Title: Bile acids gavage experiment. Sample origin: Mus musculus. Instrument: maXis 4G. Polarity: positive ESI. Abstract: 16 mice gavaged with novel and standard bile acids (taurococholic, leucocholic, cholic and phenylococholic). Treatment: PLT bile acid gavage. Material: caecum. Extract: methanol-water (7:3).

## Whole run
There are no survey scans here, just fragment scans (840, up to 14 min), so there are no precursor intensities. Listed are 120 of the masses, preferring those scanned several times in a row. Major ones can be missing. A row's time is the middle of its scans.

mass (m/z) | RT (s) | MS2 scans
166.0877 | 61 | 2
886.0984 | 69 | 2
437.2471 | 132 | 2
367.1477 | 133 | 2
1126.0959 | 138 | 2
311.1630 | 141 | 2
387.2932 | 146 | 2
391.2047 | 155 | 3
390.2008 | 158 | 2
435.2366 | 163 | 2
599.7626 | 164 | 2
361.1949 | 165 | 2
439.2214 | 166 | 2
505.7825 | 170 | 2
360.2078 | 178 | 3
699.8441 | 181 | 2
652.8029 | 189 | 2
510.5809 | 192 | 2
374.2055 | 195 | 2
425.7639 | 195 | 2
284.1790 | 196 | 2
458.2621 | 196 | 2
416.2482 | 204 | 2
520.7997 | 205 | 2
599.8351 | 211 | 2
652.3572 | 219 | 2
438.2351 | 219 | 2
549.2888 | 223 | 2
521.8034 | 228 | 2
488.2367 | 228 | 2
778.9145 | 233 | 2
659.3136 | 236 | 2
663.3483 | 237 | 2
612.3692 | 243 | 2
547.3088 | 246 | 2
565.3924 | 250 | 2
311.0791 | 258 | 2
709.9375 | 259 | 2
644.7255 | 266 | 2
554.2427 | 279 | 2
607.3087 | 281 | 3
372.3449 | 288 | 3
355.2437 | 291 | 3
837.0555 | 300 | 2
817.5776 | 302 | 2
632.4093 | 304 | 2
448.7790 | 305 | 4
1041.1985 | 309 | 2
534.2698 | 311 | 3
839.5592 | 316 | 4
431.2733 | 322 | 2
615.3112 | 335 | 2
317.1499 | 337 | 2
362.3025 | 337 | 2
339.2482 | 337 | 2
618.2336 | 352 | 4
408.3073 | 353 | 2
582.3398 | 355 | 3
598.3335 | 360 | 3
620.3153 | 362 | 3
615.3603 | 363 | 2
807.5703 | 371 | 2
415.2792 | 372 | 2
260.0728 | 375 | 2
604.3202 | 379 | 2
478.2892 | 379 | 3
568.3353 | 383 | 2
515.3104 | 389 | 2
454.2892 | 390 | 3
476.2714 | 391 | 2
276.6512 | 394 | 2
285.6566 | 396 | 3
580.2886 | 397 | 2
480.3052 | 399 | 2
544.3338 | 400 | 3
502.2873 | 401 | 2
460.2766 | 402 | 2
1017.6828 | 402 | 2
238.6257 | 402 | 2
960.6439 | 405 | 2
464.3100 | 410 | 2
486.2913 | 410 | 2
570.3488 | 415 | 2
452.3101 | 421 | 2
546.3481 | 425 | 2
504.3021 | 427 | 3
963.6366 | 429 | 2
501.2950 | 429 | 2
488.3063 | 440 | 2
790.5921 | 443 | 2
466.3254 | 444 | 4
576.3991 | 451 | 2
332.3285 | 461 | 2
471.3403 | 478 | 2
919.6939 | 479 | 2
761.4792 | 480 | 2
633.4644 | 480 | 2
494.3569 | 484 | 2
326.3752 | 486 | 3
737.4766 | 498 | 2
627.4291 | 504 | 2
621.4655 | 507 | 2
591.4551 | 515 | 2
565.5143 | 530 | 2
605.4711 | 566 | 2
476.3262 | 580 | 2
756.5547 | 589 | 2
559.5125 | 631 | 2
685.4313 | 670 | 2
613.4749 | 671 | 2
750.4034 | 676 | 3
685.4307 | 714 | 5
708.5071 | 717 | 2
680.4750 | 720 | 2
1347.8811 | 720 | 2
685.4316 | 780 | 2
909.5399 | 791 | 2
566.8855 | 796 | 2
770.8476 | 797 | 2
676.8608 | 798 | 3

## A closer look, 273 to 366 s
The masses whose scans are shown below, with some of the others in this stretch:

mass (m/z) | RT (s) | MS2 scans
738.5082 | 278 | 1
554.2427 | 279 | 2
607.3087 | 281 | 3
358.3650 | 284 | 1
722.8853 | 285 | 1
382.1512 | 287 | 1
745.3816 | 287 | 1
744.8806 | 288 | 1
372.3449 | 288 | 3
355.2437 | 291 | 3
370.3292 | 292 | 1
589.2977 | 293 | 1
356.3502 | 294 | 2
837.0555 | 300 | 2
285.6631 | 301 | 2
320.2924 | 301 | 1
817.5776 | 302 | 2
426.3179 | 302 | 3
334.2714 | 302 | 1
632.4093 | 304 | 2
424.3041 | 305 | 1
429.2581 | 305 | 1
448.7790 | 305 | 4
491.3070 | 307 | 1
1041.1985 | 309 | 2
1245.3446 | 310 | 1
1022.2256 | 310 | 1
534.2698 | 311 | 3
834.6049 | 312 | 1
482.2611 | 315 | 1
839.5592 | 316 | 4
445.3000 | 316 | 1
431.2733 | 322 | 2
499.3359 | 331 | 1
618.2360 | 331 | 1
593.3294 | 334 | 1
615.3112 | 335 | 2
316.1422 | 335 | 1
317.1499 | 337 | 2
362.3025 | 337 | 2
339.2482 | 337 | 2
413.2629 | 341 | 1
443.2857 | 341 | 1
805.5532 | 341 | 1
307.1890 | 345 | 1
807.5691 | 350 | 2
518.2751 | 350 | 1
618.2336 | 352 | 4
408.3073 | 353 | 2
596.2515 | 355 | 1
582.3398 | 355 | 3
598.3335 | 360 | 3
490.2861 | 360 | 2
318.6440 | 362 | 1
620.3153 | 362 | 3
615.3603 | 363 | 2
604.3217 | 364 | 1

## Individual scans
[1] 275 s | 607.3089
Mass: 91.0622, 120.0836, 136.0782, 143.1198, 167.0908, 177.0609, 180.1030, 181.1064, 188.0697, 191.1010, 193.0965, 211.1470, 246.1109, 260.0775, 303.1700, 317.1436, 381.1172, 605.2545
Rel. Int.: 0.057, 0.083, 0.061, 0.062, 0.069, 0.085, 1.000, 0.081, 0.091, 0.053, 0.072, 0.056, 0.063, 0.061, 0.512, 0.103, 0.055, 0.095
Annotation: Tentative composition C33H43N4O7+. (p = 0.57). Class: Tetrapyrroles and derivatives.
Structure candidates for C33H42N4O7 [M+H]+, most likely first: 0.04 CCC1C(=Cc2[nH]c(Cc3[nH]c(CC4NC(=O)C(C=CO)=C4C)c(C)c3CCC(=O)O)c(CCC(=O)O)c2C)NC(=O)C1C | 0.04 CC=C1C(=O)NC(Cc2[nH]c(Cc3[nH]c(C=C4NC(=O)C(C)C4CC)c(C)c3CCC(=O)O)c(CCC(=O)O)c2C)C1=CO | 0.03 C=CC1=C(C)C(Cc2[nH]c(Cc3[nH]c(C=C4NC(=O)C(C)C4CC)c(C)c3CCC(=O)O)c(CCC(=O)O)c2C)N2OC12O | 0.89 not listed
Peak formulas, by exact mass: 303.1700 = C17H23N2O3+ | 260.0775 = C10H14NO7+ | 193.0965 = C10H13N2O2+ | 180.1030 = C10H14NO2+ | 167.0908 = C6H15O5+

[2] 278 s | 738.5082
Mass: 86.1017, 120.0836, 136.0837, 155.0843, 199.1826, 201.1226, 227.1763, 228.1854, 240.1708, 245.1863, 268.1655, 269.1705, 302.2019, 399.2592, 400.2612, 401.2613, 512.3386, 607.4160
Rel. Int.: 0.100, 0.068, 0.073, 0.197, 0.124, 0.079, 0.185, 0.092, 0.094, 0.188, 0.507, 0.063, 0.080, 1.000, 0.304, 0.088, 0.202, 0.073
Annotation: Ion C37H68N7O8+, likely [M+H]+ of C37H67N7O8; structure open. (p = 0.82).
Peak formulas, by exact mass: 607.4160 = C31H55N6O6+ loss of C6H13NO2 | 268.1655 = C13H22N3O3+ | 245.1863 = C12H25N2O3+ | 240.1708 = C12H22N3O2+ | 227.1763 = C12H23N2O2+

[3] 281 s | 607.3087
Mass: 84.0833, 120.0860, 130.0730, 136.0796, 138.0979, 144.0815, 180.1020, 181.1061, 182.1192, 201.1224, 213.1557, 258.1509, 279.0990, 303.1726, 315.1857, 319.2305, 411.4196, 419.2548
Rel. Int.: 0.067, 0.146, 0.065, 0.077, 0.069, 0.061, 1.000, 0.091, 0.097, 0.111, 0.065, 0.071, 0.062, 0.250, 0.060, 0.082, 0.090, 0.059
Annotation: Ion C33H43N4O7+, likely [M+H]+ of C33H42N4O7; structure open. (p = 0.83). Class: Tetrapyrroles and derivatives. This scan alone may not settle the call.
Peak formulas, by exact mass: 419.2548 = C23H35N2O5+ loss of C10H8N2O2 | 315.1857 = C22H23N2+ | 303.1726 = C20H21N3+• | 279.0990 = C13H15N2O5+ | 180.1020 = C10H14NO2+ | 144.0815 = C10H10N+

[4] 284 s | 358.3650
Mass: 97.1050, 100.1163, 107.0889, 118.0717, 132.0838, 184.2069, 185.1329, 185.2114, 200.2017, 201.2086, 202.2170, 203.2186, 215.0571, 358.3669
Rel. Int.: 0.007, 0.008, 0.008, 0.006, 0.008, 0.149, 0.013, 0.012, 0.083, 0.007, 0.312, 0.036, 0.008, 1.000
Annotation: The ion is C22H48NO2+. (p = 0.99).
Structure candidates for C22H48NO2 [M]+, most likely first: 0.12 C[N+](C)(CCCCCCCCCCO)CCCCCCCCCCO (in silico) | 0.04 CCCCCCCCC(O)C[N+](C)(C)CC(O)CCCCCCCC (in silico) | 0.84 not listed
Peak formulas, by exact mass: 358.3669 = C22H48NO2+ (precursor) | 202.2170 = C12H28NO+ loss of C10H20O | 200.2017 = C12H26NO+ loss of C10H22O | 184.2069 = C12H26N+ loss of C10H22O2

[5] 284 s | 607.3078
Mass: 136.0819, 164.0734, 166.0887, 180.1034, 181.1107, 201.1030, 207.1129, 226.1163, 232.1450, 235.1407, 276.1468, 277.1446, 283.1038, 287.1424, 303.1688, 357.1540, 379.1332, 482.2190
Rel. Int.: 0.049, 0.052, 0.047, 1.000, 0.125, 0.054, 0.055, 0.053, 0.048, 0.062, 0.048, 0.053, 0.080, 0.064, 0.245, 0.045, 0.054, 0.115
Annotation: Tentative composition C33H43N4O7+. This scan alone may not settle the call.

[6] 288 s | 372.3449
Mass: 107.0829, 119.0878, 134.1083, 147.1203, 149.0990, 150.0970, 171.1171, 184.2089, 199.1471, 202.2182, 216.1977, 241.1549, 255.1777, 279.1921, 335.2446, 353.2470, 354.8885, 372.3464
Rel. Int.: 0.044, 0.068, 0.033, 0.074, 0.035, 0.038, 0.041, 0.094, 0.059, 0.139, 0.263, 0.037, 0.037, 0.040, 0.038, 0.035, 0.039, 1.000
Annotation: Tentative composition C22H46NO3+. This scan alone may not settle the call.

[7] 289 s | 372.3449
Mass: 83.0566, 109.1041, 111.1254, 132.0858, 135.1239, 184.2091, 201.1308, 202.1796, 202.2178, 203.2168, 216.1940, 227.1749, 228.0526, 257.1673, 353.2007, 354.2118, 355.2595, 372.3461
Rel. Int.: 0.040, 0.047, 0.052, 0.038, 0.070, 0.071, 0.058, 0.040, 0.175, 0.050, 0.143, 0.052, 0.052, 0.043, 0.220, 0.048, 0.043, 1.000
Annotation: Tentative composition C22H46NO3+.

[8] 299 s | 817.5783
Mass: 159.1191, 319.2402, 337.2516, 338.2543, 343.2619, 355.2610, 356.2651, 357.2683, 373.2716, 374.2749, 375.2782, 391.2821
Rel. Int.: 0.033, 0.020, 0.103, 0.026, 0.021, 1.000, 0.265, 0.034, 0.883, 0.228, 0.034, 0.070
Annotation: The ion is C48H81O10+. This scan alone may not settle the call.

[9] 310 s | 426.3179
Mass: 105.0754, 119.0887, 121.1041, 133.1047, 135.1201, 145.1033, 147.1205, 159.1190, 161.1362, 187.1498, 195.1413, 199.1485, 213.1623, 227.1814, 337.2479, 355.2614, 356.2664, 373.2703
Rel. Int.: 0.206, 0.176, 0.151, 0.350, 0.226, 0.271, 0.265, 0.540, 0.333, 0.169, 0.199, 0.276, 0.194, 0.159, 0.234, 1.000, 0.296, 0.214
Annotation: The ion is C24H44NO5+. This scan alone may not settle the call. Some main peaks are unassigned, so the spectrum may be mixed.

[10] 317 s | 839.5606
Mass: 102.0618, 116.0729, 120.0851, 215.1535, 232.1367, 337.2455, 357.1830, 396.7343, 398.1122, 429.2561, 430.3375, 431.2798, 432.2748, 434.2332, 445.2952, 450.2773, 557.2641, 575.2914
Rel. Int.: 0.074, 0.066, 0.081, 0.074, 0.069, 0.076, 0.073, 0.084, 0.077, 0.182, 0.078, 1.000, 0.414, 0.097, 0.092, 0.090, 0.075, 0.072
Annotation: Tentative composition C48H80NaO10+. (p = 0.59).
Peak formulas, by exact mass: 431.2798 = C26H39O5+

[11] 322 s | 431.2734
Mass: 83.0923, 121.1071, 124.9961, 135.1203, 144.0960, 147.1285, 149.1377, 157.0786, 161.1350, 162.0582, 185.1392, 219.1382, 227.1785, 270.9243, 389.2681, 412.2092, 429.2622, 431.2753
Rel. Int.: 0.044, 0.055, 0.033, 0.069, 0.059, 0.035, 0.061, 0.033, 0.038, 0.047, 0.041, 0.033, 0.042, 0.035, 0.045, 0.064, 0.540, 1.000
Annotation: Tentative composition C24H40NaO5+. Possibly formed in the source.

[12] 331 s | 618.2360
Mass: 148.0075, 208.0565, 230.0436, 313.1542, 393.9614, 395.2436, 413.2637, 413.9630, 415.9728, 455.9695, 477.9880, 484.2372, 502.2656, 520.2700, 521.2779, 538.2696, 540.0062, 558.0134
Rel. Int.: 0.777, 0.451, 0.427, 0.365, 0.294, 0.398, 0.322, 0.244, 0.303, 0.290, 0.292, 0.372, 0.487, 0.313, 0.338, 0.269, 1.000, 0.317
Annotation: Ion C26H45NNaO10S2+, likely [M+Na]+ of C26H45NO10S2; structure open. (p = 0.81). Class: Steroids and steroid derivatives. This scan alone may not settle the call.
Structure candidates for C26H45NO10S2 [M+Na]+, most likely first: 0.09 3-Sulfocholyltaurine, CC(CCC(=O)NCCS(=O)(=O)O)C1CCC2C3C(O)CC4CC(OS(=O)(=O)O)CCC4(C)C3CC(O)C12C | 0.07 CC(CCC(=O)NCCS(=O)(=O)O)C1C(O)CC2C3C(O)CC4CC(OS(=O)(=O)O)CCC4(C)C3CCC21C (in silico) | 0.05 CC(CCC(=O)NCCS(=O)(=O)O)C1CCC2C3C(OS(=O)(=O)O)CC4CC(O)CCC4(C)C3CC(O)C12C | 0.79 not listed
Peak formulas, by exact mass: 538.2696 = C24H44NO10S+ loss of C2HNaS | 521.2779 = C25H45O9S+ loss of CNNaOS | 520.2700 = C26H43NNaO6S+ loss of H2O4S | 484.2372 = C24H38NO7S+ | 313.1542 = C16H27NOS2+• | 208.0565 = C11H12O2S+• | 148.0075 = C4H6NO3S+

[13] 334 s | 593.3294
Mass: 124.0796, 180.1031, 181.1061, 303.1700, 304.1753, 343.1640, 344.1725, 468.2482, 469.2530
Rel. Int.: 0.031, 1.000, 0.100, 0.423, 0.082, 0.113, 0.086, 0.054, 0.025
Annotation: Tentatively Urobilinogen, CCC1=C(C)C(Cc2[nH]c(Cc3[nH]c(CC4NC(=O)C(C)=C4CC)c(C)c3CCC(=O)O)c(CCC(=O)O)c2C)NC1=O (C33H44N4O6, [M+H]+). (p = 0.65). Class: Tetrapyrroles and derivatives.
Structure candidates for C33H44N4O6 [M+H]+, most likely first: 0.65 Urobilinogen, CCC1=C(C)C(Cc2[nH]c(Cc3[nH]c(CC4NC(=O)C(C)=C4CC)c(C)c3CCC(=O)O)c(CCC(=O)O)c2C)NC1=O | 0.06 CCC1=C(C)C(Cc2[nH]c(Cc3[nH]c(CC4NC(=O)C(CC)=C4C)c(C)c3CCC(=O)O)c(CCC(=O)O)c2C)NC1=O | 0.29 not listed
Peak formulas, by exact mass: 468.2482 = C26H34N3O5+ loss of C7H11NO | 303.1700 = C17H23N2O3+ | 180.1031 = C10H14NO2+

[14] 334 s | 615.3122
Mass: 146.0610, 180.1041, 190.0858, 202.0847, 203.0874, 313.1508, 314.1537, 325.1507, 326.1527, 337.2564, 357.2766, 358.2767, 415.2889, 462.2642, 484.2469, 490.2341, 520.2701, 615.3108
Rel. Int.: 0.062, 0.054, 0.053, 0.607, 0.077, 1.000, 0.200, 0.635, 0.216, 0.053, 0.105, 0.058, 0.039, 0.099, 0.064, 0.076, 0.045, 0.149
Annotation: Appears at about the same time as scan 13, and together they fit one molecule, C33H44N4O6, as [M+H]+ there and [M+Na]+ here. Tentatively Urobilinogen, CCC1=C(C)C(Cc2[nH]c(Cc3[nH]c(CC4NC(=O)C(C)=C4CC)c(C)c3CCC(=O)O)c(CCC(=O)O)c2C)NC1=O (C33H44N4O6, [M+Na]+). (p = 0.53). Class: Tetrapyrroles and derivatives.
Structure candidates for C33H44N4O6 [M+Na]+, most likely first: 0.53 Urobilinogen, CCC1=C(C)C(Cc2[nH]c(Cc3[nH]c(CC4NC(=O)C(C)=C4CC)c(C)c3CCC(=O)O)c(CCC(=O)O)c2C)NC1=O | 0.16 CCC1=C(C)C(Cc2[nH]c(Cc3[nH]c(CC4NC(=O)C(CC)=C4C)c(C)c3CCC(=O)O)c(CCC(=O)O)c2C)NC1=O | 0.31 not listed
Peak formulas, by exact mass: 615.3108 = C33H44N4NaO6+ (precursor) | 337.2564 = C16H34N4NaO2+ | 325.1507 = C14H21N4O5+ | 313.1508 = C13H21N4O5+ | 202.0847 = C10H13NNaO2+ | 190.0858 = C11H12NO2+ | 146.0610 = C9H8NO+

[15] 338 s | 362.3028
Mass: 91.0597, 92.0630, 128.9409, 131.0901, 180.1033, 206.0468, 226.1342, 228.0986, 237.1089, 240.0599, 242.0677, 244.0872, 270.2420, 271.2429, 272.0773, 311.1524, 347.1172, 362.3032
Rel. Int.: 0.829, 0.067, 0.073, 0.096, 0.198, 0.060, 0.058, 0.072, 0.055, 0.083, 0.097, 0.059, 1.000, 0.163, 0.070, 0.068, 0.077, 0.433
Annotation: Tentative composition C23H40NO2+.

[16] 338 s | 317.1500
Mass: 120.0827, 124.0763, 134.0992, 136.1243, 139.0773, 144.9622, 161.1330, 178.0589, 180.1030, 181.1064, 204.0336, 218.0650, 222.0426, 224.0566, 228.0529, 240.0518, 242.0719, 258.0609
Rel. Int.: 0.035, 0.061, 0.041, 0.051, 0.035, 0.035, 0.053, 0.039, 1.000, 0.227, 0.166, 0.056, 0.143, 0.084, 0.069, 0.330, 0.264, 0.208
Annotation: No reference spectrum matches. Formula: undetermined. Fragments with one fitting formula: 161.1330 C12H17+, 124.0763 C7H10NO+.

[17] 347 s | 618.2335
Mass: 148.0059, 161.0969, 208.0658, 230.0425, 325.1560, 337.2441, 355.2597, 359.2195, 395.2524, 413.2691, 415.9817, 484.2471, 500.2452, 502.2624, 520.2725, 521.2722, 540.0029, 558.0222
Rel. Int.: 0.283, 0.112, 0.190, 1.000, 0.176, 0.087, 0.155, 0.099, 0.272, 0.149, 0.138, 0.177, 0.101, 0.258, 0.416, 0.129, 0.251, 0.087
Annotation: Ion C26H45NNaO10S2+, likely [M+Na]+ of C26H45NO10S2; structure open. (p = 0.74). Class: Steroids and steroid derivatives.
Peak formulas, by exact mass: 521.2722 = C26H42NaO9+ loss of H3NOS2 | 520.2725 = C26H43NNaO6S+ loss of H2O4S | 413.2691 = C21H42NaO4S+ | 359.2195 = C20H32NaO4+ | 355.2597 = C22H36NaO2+ | 161.0969 = C11H13O+ | 148.0059 = C4H6NO3S+

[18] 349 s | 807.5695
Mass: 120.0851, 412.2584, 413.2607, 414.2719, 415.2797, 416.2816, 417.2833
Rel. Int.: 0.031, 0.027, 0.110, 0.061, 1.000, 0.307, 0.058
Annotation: The ion is C48H80NaO8+. This scan alone may not settle the call.

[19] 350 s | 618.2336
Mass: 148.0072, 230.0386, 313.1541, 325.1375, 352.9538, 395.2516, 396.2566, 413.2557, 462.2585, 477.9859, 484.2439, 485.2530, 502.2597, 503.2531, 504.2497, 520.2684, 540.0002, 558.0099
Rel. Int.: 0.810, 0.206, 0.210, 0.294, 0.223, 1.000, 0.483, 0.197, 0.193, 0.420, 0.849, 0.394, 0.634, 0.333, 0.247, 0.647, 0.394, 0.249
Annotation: Ion C26H45NNaO10S2+, likely [M+Na]+ of C26H45NO10S2; structure open. (p = 0.81).
Peak formulas, by exact mass: 485.2530 = C23H42NaO7S+ loss of C3H3NO3S | 313.1541 = C16H27NOS2+• | 148.0072 = C4H6NO3S+

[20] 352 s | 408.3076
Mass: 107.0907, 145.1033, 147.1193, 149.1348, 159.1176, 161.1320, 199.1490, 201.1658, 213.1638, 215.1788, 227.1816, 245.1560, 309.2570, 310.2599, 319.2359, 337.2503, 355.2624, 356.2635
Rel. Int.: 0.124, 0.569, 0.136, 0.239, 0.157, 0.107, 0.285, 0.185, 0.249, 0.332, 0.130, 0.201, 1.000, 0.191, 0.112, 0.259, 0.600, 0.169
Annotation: Tentatively 12-Ketolithocholic acid, CC(CCC(=O)O)C1CCC2C3CCC4CC(O)CCC4(C)C3CC(=O)C12C (C24H38O4, [M+NH4]+). (p = 0.54). Class: Steroids and steroid derivatives. This scan alone may not settle the call.
Structure candidates for C24H38O4 [M+NH4]+, most likely first: 0.54 12-Ketolithocholic acid, CC(CCC(=O)O)C1CCC2C3CCC4CC(O)CCC4(C)C3CC(=O)C12C | 0.06 7beta-Hydroxy-12-oxo-5beta-cholan-24-oic Acid, CC(CCC(=O)O)C1CCC2C3C(O)CC4CCCCC4(C)C3CC(=O)C12C | 0.05 7alpha-hydroxy-3-oxo-5beta-cholan-24-oate, CC(CCC(=O)O)C1CCC2C3C(O)CC4CC(=O)CCC4(C)C3CCC12C | 0.35 not listed
Peak formulas, by exact mass: 355.2624 = C24H35O2+ loss of 2 H2O + NH3 | 309.2570 = C23H33+ | 215.1788 = C16H23+ loss of C8H19NO4 | 213.1638 = C16H21+ | 199.1490 = C15H19+ | 161.1320 = C12H17+ | 159.1176 = C12H15+

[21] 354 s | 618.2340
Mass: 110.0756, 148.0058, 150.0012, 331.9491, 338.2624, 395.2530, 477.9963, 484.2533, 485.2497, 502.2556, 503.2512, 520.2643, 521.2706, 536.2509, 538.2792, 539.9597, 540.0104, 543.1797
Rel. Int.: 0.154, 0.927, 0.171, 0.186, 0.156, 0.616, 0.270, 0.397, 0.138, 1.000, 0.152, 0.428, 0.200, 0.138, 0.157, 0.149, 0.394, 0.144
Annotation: Tentatively 3-Sulfocholyltaurine, CC(CCC(=O)NCCS(=O)(=O)O)C1CCC2C3C(O)CC4CC(OS(=O)(=O)O)CCC4(C)C3CC(O)C12C or a related isomer (C26H45NO10S2, [M+Na]+). (p = 0.51). Class: Steroids and steroid derivatives.
Structure candidates for C26H45NO10S2 [M+Na]+, most likely first: 0.24 3-Sulfocholyltaurine, CC(CCC(=O)NCCS(=O)(=O)O)C1CCC2C3C(O)CC4CC(OS(=O)(=O)O)CCC4(C)C3CC(O)C12C | 0.09 CC(CCC(=O)NCCS(=O)(=O)O)C1CCC2C3C(OS(=O)(=O)O)CC4CC(O)CCC4(C)C3CC(O)C12C | 0.04 CC(CCC(=O)NCCS(=O)(=O)O)C1CCC2C3C(OS(=O)(=O)O)C(O)C4CC(O)CCC4(C)C3CCC12C | 0.63 not listed
Peak formulas, by exact mass: 503.2512 = C25H43O6S2+ loss of CH2NNaO4 | 148.0058 = C4H6NO3S+

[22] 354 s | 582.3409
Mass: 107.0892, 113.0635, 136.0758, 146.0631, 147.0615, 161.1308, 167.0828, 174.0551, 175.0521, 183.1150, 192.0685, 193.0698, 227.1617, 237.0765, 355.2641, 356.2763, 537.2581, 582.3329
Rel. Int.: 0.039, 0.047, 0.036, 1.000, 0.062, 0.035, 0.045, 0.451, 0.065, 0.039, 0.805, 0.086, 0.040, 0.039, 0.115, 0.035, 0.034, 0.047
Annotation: Tentative composition C34H48NO7+. This scan alone may not settle the call. Some main peaks are unassigned, so the spectrum may be mixed.

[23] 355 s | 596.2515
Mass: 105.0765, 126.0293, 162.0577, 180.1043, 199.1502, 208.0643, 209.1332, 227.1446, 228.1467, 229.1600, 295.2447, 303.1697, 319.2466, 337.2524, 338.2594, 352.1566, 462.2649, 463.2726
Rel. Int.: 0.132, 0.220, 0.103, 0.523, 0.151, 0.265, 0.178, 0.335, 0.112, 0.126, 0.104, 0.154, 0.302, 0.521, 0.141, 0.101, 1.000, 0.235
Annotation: Elutes with scan 21, and the two masses fit one molecule, C26H45NO10S2, as [M+Na]+ there and [M+H]+ here. Tentatively 3-Sulfocholyltaurine, CC(CCC(=O)NCCS(=O)(=O)O)C1CCC2C3C(O)CC4CC(OS(=O)(=O)O)CCC4(C)C3CC(O)C12C or a related isomer (C26H45NO10S2, [M+H]+). (p = 0.50). Class: Steroids and steroid derivatives.
Structure candidates for C26H45NO10S2 [M+H]+, most likely first: 0.34 3-Sulfocholyltaurine, CC(CCC(=O)NCCS(=O)(=O)O)C1CCC2C3C(O)CC4CC(OS(=O)(=O)O)CCC4(C)C3CC(O)C12C | 0.06 CC(CCC(=O)NCCS(=O)(=O)O)C1CCC2C3C(OS(=O)(=O)O)CC4CC(O)CCC4(C)C3CC(O)C12C | 0.60 not listed
Peak formulas, by exact mass: 463.2726 = C23H43O7S+ loss of C3H3NO3S | 337.2524 = C24H33O+ | 319.2466 = C21H35S+ | 295.2447 = C19H35S+ | 229.1600 = C16H21O+ | 209.1332 = C16H17+ | 208.0643 = C7H14NO4S+ | 162.0577 = C6H12NO2S+

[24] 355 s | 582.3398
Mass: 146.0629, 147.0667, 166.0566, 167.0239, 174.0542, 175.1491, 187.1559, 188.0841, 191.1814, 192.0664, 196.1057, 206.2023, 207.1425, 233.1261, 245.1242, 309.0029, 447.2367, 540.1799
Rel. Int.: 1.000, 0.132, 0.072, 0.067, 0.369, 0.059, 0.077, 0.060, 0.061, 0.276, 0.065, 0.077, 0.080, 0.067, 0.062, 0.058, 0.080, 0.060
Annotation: The ion is C34H48NO7+. This scan alone may not settle the call. Some main peaks are unassigned, so the spectrum may be mixed.

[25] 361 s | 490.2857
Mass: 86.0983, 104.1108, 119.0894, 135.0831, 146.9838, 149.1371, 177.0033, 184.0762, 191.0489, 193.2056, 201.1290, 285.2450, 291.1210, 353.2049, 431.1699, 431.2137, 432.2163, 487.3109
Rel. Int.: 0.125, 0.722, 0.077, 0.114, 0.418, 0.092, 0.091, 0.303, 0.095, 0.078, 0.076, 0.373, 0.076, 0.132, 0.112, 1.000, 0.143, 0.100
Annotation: The ion is C22H46NNaO7P+.

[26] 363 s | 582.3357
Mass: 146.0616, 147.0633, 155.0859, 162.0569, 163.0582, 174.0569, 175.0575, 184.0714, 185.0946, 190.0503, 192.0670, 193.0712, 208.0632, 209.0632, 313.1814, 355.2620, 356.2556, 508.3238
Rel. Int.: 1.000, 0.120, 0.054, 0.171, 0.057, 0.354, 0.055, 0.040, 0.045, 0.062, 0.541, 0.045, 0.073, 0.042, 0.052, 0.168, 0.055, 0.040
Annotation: Tentative composition C34H48NO7+. This scan alone may not settle the call. Some main peaks are unassigned, so the spectrum may be mixed.

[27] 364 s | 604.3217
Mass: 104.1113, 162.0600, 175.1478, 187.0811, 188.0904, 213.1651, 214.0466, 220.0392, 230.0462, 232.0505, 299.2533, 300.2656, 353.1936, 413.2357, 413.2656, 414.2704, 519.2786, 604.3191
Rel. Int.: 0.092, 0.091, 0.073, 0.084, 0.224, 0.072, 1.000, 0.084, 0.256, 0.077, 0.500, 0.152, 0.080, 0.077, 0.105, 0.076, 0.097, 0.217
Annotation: Tentative composition C34H47NNaO7+. Another ion of the same compound would help confirm this. (p = 0.63).
Peak formulas, by exact mass: 604.3191 = C34H47NNaO7+ (precursor) | 413.2656 = C24H38NaO4+ loss of C10H9NO3 | 353.1936 = C17H30NaO6+ | 300.2656 = C19H35NNa+ | 230.0462 = C12H8NO4+ | 214.0466 = C9H10O6+• | 213.1651 = C16H21+ | 188.0904 = C6H15NNaO4+ | 175.1478 = C13H19+

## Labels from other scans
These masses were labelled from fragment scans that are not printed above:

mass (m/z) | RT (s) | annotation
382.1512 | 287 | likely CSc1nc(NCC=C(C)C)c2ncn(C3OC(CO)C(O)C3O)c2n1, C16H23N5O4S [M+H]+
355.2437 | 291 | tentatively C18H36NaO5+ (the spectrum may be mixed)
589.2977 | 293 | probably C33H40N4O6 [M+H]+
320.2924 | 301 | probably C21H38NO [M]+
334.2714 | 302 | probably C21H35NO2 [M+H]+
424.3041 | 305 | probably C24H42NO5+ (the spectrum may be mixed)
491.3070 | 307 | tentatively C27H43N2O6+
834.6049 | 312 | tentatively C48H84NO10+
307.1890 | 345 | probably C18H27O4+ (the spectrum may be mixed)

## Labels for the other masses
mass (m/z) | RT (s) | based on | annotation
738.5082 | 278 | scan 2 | probably C37H67N7O8 [M+H]+
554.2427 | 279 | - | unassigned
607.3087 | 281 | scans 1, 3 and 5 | probably C33H42N4O7 [M+H]+
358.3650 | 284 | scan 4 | C22H48NO2+
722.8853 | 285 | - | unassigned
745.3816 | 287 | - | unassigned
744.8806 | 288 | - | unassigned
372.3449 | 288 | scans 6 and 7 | tentatively C22H46NO3+
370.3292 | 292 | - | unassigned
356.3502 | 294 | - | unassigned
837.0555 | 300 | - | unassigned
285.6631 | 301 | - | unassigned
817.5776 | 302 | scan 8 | probably C48H81O10+
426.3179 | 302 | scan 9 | probably C24H44NO5+ (the spectrum may be mixed)
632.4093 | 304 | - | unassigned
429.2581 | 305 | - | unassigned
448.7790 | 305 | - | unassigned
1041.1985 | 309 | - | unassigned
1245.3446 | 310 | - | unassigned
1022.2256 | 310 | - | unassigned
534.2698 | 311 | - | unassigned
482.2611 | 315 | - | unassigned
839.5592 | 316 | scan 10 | tentatively C48H80NaO10+
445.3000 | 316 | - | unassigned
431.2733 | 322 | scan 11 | tentatively C24H40NaO5+
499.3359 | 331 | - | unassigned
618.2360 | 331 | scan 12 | probably C26H45NO10S2 [M+Na]+
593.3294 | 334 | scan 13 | tentatively Urobilinogen, C33H44N4O6 [M+H]+
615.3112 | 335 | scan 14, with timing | probably [M+Na]+ of the molecule that gives 593.3294 (tentatively Urobilinogen)
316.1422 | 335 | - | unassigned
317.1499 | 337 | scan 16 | unassigned
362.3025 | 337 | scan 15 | tentatively C23H40NO2+
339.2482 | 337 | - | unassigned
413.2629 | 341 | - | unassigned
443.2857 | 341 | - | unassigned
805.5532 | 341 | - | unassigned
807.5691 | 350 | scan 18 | probably C48H80NaO8+
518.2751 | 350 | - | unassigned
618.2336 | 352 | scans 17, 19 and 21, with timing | probably [M+Na]+ of the molecule that gives 596.2515 (tentatively 3-Sulfocholyltaurine or an isomer)
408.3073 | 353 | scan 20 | tentatively 12-Ketolithocholic acid, C24H38O4 [M+NH4]+
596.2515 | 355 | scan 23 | tentatively 3-Sulfocholyltaurine or an isomer, C26H45NO10S2 [M+H]+
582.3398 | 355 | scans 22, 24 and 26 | tentatively C34H48NO7+ (the spectrum may be mixed)
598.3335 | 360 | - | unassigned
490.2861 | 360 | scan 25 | probably C22H46NNaO7P+
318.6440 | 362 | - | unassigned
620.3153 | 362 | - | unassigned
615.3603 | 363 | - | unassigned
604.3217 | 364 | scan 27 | tentatively C34H47NNaO7+

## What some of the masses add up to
- At 334 s, 2 masses probably come from one molecule, tentatively Urobilinogen (C33H44N4O6): 593.3294 [M+H]+ and 615.3112 [M+Na]+.
- At 355 s, 2 masses probably come from one molecule, tentatively 3-Sulfocholyltaurine or an isomer (C26H45NO10S2): 596.2515 [M+H]+ and 618.2336 [M+Na]+.